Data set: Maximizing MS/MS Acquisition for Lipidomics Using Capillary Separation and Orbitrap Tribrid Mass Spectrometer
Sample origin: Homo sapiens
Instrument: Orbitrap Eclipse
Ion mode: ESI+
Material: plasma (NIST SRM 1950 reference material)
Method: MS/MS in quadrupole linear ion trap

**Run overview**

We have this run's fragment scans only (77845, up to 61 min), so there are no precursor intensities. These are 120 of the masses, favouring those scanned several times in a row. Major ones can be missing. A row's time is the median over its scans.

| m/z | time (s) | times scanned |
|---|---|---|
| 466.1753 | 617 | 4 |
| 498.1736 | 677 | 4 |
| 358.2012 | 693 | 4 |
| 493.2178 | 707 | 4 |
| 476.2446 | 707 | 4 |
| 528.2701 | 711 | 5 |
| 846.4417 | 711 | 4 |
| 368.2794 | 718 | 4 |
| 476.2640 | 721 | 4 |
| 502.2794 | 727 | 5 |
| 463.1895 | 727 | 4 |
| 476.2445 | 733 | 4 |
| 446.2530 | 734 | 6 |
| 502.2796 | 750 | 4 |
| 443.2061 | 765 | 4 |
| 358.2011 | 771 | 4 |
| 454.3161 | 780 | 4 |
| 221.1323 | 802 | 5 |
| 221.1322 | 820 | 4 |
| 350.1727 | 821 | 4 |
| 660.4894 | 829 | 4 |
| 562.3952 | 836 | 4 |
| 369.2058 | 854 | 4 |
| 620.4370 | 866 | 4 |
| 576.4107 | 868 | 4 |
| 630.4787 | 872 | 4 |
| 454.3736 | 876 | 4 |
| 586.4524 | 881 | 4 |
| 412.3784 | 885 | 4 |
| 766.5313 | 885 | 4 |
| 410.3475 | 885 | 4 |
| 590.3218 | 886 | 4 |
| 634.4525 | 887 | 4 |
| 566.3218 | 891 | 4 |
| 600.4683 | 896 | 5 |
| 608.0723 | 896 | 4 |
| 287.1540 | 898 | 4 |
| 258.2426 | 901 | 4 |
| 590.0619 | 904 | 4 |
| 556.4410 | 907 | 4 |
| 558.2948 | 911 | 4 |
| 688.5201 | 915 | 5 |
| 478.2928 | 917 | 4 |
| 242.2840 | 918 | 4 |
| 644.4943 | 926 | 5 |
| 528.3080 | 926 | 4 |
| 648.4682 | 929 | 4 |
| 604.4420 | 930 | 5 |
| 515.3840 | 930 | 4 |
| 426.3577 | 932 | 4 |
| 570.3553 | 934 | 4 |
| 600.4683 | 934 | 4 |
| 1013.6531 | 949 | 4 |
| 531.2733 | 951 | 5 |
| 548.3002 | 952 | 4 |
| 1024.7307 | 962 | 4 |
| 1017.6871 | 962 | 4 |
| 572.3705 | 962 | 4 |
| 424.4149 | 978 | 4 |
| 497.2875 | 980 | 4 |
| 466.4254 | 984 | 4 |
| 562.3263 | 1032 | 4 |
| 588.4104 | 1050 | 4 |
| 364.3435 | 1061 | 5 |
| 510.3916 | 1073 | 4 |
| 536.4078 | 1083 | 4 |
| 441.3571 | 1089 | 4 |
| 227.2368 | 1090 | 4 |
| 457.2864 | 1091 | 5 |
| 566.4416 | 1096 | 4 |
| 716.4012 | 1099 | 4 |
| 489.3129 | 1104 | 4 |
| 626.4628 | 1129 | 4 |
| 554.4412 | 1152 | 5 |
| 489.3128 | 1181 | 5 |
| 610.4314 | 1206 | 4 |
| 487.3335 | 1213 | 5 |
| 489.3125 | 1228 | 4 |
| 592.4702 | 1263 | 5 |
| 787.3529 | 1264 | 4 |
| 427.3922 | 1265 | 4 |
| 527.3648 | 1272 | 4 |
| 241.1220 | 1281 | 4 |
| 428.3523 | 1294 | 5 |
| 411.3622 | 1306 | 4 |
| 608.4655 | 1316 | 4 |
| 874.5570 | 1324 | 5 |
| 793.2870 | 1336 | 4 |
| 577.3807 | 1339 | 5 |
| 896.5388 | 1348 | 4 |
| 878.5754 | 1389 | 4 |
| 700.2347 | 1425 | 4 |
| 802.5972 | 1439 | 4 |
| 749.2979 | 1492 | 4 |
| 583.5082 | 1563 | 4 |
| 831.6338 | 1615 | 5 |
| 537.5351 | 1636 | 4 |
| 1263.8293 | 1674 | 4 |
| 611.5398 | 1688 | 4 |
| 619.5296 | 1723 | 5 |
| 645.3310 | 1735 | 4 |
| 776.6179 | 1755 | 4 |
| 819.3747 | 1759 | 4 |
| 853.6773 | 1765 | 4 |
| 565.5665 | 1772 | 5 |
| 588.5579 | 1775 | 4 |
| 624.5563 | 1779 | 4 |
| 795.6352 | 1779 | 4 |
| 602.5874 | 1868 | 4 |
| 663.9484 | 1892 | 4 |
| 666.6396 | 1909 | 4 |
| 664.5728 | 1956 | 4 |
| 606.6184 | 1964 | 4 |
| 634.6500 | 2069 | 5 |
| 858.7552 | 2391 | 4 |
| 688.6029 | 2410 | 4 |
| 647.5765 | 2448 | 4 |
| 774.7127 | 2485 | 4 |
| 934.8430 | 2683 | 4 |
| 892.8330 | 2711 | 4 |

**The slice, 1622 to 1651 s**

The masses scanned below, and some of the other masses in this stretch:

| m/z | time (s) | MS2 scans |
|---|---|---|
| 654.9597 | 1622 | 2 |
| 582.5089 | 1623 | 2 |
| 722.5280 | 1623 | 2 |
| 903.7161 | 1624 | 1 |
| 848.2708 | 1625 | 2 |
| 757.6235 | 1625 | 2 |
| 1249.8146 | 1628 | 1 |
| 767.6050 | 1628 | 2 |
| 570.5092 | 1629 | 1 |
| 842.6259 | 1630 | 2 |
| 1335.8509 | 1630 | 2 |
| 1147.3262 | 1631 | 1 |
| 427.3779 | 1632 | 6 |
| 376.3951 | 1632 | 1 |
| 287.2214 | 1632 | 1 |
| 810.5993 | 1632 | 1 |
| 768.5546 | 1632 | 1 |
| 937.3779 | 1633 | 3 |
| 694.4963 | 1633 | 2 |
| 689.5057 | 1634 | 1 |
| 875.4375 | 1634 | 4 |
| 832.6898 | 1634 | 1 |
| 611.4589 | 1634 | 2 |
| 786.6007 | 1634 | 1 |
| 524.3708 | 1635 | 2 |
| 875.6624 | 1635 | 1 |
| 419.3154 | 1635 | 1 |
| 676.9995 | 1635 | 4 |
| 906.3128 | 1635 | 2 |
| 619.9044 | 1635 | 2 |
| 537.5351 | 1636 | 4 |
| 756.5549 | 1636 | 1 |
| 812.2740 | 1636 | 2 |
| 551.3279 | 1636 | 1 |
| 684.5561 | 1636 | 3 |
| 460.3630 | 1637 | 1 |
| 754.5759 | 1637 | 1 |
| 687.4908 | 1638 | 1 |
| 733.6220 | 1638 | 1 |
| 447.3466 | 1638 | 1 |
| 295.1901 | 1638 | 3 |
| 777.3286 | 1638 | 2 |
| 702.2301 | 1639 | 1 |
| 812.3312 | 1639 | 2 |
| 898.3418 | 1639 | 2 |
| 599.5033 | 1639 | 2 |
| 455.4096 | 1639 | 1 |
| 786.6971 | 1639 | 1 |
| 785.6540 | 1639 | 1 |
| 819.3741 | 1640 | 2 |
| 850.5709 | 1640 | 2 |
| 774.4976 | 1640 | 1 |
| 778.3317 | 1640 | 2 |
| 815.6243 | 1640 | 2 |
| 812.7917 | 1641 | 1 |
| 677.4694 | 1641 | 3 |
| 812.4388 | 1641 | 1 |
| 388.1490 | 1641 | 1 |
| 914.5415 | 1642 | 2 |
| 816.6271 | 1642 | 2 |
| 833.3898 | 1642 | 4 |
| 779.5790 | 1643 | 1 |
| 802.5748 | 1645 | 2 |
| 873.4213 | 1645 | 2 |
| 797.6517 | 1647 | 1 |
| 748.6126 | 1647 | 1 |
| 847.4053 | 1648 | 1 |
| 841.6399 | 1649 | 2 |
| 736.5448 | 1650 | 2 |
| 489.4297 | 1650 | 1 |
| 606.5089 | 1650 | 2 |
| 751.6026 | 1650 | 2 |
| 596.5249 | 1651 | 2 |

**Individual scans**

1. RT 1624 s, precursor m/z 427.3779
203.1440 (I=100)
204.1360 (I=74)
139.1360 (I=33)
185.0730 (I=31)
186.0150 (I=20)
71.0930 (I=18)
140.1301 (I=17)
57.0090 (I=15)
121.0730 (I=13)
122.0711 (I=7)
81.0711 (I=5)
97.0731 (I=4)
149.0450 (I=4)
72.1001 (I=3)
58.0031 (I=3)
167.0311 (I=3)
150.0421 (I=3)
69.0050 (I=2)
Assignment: Composition C26H51O4+; not identified further. A better scan would help confirm this.

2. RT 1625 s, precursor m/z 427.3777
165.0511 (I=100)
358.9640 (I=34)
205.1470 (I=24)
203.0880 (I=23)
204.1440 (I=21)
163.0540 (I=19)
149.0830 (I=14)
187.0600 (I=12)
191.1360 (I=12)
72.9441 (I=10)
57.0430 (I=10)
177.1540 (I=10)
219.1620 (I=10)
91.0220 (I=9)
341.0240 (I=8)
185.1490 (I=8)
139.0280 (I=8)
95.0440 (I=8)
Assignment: Best ion formula, uncertain: C26H51O4+. A better scan would help confirm this. Much of the strong signal is not assigned to this ion.

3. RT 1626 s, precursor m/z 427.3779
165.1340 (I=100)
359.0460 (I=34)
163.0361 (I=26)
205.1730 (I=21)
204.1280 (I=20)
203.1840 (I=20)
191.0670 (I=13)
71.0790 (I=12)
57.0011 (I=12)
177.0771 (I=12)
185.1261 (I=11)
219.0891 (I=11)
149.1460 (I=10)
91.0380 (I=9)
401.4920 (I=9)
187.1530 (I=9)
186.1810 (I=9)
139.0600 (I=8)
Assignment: Composition C26H51O4+; not identified further. A better scan would help confirm this. Much of the strong signal is not assigned to this ion.

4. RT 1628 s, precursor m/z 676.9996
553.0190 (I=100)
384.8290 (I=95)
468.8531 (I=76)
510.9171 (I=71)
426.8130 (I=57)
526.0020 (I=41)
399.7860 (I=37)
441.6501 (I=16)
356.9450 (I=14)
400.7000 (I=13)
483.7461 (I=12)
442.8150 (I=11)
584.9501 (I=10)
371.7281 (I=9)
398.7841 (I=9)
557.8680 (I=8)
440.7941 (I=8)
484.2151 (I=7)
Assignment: Reads as inorganic or metal-containing ion. Confidence 0.65.

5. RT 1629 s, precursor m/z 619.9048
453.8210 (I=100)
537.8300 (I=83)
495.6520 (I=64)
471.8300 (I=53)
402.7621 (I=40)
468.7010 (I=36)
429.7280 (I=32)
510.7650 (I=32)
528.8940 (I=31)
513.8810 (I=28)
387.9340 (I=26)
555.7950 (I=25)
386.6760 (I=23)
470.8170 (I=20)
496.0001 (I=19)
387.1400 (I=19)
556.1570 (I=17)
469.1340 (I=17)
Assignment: Reads as inorganic or metal-containing ion. Confidence 0.65.

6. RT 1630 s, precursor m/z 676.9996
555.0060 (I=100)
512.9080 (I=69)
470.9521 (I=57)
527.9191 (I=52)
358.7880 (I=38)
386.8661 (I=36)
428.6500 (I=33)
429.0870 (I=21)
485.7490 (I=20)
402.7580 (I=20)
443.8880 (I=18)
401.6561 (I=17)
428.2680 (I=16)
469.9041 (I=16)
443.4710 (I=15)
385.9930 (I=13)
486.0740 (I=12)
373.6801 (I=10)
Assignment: Reads as inorganic or metal-containing ion. Confidence 0.65.

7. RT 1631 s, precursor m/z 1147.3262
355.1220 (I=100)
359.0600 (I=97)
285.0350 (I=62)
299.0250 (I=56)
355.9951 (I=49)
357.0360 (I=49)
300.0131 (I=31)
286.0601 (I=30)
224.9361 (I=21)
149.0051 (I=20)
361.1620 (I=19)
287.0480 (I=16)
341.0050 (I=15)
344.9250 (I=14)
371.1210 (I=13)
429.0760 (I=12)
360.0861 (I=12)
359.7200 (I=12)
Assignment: Best ion formula, uncertain: C54H60NaO26+. Confidence 0.59.
Peak formulas, by exact mass: 286.0601 = C17H11NaO3+•; 355.1220 = C13H23O11+; 357.0360 = C19H10NaO6+; 359.0600 = C14H15O11+; 361.1620 = C18H26NaO6+

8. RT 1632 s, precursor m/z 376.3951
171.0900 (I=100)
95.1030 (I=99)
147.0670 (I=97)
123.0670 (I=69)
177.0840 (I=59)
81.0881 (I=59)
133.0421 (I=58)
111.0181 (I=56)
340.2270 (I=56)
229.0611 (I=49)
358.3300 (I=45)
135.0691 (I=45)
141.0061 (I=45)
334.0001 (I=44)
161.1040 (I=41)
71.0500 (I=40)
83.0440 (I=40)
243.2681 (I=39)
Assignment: Unassigned.

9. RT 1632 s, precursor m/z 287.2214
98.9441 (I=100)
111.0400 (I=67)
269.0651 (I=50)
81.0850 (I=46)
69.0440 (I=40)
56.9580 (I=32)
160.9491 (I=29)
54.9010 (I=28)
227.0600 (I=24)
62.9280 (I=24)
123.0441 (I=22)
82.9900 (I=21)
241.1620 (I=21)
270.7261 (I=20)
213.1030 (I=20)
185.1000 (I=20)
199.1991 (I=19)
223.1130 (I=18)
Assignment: Not annotated.

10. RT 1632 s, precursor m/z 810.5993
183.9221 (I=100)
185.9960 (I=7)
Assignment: Best ion formula, uncertain: C46H85NO8P+. Another ion of the same compound would help confirm this. Much of the strong signal is not assigned to this ion.

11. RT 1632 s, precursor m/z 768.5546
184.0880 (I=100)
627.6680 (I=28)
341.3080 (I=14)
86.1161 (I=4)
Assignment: Best ion formula, uncertain: C43H79NO8P+. Confidence 0.81. Likely class: Glycerophospholipids.
Peak formulas, by exact mass: 341.3080 = C24H39N+•

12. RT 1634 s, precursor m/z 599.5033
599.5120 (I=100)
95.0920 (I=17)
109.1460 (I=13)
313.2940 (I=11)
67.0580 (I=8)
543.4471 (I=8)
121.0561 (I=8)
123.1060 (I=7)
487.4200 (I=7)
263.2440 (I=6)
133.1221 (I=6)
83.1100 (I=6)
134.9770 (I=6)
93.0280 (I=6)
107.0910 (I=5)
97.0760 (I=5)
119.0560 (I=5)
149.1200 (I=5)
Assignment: Not annotated.

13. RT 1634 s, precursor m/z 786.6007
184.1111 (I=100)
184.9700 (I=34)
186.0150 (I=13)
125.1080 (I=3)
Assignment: Composition C44H85NO8P+; not identified further. Confidence 0.92. Likely class: Glycerophospholipids.
Peak formulas, by exact mass: 184.1111 = C13H14N+; 186.0150 = C3H9NO6P+

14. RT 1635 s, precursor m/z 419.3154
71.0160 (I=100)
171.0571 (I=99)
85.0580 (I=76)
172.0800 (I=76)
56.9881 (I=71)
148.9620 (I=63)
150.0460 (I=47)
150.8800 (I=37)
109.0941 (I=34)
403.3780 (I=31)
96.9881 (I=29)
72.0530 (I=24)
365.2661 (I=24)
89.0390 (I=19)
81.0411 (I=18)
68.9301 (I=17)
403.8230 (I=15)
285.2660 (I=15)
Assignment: Best ion formula, uncertain: C26H43O4+. Much of the strong signal is not assigned to this ion.

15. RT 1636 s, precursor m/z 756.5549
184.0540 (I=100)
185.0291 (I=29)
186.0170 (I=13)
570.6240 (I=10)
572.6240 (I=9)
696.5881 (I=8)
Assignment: Best ion formula, uncertain: C42H79NO8P+. A better scan would help confirm this. Much of the strong signal is not assigned to this ion.

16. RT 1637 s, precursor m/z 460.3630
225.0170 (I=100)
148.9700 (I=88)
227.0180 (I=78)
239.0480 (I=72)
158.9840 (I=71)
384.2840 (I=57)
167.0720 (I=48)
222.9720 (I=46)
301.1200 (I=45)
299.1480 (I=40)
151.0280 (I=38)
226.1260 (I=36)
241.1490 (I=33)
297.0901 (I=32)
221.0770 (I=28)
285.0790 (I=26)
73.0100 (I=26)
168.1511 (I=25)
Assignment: Best ion formula, uncertain: C25H50NO6+. Much of the strong signal is not assigned to this ion.

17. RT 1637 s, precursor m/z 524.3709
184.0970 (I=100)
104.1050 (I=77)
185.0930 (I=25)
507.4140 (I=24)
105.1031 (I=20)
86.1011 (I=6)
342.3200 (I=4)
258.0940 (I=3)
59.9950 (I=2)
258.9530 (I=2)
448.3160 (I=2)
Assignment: Composition C26H55NO7P+; not identified further. Confidence 0.96. Likely class: Glycerophospholipids.
Peak formulas, by exact mass: 184.0970 = C9H14NO3+; 185.0930 = C6H18O4P+

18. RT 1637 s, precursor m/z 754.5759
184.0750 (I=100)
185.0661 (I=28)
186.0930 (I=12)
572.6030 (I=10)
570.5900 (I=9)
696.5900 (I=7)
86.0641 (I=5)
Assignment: Best ion formula, uncertain: C43H81NO7P+.
Peak formulas, by exact mass: 184.0750 = C12H10NO+

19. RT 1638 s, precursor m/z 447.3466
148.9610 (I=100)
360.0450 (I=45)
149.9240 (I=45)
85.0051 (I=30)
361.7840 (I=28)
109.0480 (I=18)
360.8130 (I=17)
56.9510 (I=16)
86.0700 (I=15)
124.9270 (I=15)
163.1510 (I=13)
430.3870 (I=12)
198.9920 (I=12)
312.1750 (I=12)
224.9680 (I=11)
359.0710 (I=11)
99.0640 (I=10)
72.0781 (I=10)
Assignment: Best ion formula, uncertain: C28H47O4+. Much of the strong signal is not assigned to this ion.

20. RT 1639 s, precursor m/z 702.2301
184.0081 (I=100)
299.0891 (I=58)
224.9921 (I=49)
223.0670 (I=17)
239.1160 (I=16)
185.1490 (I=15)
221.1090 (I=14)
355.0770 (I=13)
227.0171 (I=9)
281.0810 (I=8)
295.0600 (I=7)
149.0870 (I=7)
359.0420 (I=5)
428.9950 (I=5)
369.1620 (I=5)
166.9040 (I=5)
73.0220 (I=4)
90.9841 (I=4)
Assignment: Unknown.

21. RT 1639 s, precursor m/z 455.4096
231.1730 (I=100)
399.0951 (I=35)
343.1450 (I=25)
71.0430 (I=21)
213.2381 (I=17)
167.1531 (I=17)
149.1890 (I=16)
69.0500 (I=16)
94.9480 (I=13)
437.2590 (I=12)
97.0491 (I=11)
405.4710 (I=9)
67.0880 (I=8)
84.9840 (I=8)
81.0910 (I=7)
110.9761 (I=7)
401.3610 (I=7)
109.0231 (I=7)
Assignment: Best ion formula, uncertain: C28H55O4+.

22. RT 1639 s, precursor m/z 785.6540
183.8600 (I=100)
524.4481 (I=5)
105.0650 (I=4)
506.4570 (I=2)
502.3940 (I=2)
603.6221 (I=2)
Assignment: Best ion formula, uncertain: C45H90N2O6P+. Much of the strong signal is not assigned to this ion.

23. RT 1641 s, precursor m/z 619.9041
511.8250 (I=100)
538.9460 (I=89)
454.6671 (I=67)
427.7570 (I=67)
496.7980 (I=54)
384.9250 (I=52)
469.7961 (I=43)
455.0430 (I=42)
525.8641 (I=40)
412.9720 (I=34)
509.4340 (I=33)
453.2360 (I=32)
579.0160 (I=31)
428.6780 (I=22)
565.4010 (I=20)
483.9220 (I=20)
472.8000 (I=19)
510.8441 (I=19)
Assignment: Reads as inorganic or metal-containing ion. Confidence 0.65.

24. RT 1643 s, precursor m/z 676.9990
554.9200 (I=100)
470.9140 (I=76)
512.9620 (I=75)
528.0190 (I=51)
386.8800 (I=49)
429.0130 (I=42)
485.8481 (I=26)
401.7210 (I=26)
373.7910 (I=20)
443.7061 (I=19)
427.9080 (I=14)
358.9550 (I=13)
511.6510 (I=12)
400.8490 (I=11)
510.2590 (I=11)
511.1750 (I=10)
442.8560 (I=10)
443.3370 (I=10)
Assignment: Reads as inorganic or metal-containing ion. Confidence 0.65.

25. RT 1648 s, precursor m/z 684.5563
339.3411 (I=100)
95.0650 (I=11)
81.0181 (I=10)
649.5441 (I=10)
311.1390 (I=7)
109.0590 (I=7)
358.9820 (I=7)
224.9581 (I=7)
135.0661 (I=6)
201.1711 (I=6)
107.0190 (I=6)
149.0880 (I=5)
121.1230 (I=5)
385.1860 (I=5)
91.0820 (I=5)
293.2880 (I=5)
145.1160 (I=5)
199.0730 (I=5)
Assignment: Composition C43H74NO5+; not identified further. A better scan would help confirm this. Much of the strong signal is not assigned to this ion.

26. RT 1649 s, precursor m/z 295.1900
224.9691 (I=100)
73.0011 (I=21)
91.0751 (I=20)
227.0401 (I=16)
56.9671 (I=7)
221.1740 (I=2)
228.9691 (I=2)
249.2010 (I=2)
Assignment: Reads as siloxane background ion. A better scan would help confirm this. Confidence 0.93.

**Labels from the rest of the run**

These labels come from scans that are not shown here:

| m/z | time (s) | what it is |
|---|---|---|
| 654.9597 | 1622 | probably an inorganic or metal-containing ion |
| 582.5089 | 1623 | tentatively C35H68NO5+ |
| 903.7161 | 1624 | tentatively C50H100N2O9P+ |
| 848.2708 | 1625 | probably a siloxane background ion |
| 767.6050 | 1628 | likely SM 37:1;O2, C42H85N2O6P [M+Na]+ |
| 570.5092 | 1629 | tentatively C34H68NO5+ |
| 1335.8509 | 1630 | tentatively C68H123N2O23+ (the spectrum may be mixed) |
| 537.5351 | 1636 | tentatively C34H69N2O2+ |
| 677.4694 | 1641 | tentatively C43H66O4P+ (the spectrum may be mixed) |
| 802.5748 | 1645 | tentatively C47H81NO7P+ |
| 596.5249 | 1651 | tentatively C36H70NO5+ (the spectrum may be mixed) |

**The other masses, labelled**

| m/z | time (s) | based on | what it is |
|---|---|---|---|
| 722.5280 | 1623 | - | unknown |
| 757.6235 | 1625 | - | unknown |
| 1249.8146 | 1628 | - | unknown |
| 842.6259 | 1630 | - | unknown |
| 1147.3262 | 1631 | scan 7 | tentatively C54H60NaO26+ |
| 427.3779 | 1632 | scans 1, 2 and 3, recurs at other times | probably C26H51O4+ (perhaps background, or a peak's tail) |
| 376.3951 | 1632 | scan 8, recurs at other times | unknown (perhaps background, or a peak's tail) |
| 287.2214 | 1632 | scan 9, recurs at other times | unknown (perhaps background, or a peak's tail) |
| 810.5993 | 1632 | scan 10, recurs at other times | tentatively C46H85NO8P+ (the spectrum may be mixed) (perhaps background, or a peak's tail) |
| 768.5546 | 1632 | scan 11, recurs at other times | tentatively C43H79NO8P+ (perhaps background, or a peak's tail) |
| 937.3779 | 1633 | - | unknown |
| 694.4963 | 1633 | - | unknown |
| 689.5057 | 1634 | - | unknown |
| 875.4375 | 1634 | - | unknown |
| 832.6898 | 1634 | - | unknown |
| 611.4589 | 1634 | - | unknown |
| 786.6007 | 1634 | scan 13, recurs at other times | C44H85NO8P+ (perhaps background, or a peak's tail) |
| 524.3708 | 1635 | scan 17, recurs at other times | C26H55NO7P+ (perhaps background, or a peak's tail) |
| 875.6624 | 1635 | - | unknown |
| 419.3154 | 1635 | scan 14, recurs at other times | tentatively C26H43O4+ (the spectrum may be mixed) (perhaps background, or a peak's tail) |
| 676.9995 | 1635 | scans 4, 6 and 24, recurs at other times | probably an inorganic or metal-containing ion (perhaps background, or a peak's tail) |
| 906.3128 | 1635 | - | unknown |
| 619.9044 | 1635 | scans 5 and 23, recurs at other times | probably an inorganic or metal-containing ion (perhaps background, or a peak's tail) |
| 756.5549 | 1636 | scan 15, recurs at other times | tentatively C42H79NO8P+ (the spectrum may be mixed) (perhaps background, or a peak's tail) |
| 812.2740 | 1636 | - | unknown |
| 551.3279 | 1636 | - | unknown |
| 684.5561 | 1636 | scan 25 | probably C43H74NO5+ (the spectrum may be mixed) |
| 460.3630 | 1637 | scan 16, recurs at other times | tentatively C25H50NO6+ (the spectrum may be mixed) (perhaps background, or a peak's tail) |
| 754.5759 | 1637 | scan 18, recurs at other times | tentatively C43H81NO7P+ (perhaps background, or a peak's tail) |
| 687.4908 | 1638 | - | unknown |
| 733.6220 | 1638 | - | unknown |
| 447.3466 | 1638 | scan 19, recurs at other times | tentatively C28H47O4+ (the spectrum may be mixed) (perhaps background, or a peak's tail) |
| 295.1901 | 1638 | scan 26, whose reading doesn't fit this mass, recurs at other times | unknown (perhaps background, or a peak's tail) |
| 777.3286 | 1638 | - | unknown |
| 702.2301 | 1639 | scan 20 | unknown |
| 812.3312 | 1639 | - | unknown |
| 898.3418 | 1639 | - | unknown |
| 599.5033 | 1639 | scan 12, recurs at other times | unknown (perhaps background, or a peak's tail) |
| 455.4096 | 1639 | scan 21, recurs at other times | tentatively C28H55O4+ (perhaps background, or a peak's tail) |
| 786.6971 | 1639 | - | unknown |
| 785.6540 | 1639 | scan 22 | tentatively C45H90N2O6P+ (the spectrum may be mixed) |
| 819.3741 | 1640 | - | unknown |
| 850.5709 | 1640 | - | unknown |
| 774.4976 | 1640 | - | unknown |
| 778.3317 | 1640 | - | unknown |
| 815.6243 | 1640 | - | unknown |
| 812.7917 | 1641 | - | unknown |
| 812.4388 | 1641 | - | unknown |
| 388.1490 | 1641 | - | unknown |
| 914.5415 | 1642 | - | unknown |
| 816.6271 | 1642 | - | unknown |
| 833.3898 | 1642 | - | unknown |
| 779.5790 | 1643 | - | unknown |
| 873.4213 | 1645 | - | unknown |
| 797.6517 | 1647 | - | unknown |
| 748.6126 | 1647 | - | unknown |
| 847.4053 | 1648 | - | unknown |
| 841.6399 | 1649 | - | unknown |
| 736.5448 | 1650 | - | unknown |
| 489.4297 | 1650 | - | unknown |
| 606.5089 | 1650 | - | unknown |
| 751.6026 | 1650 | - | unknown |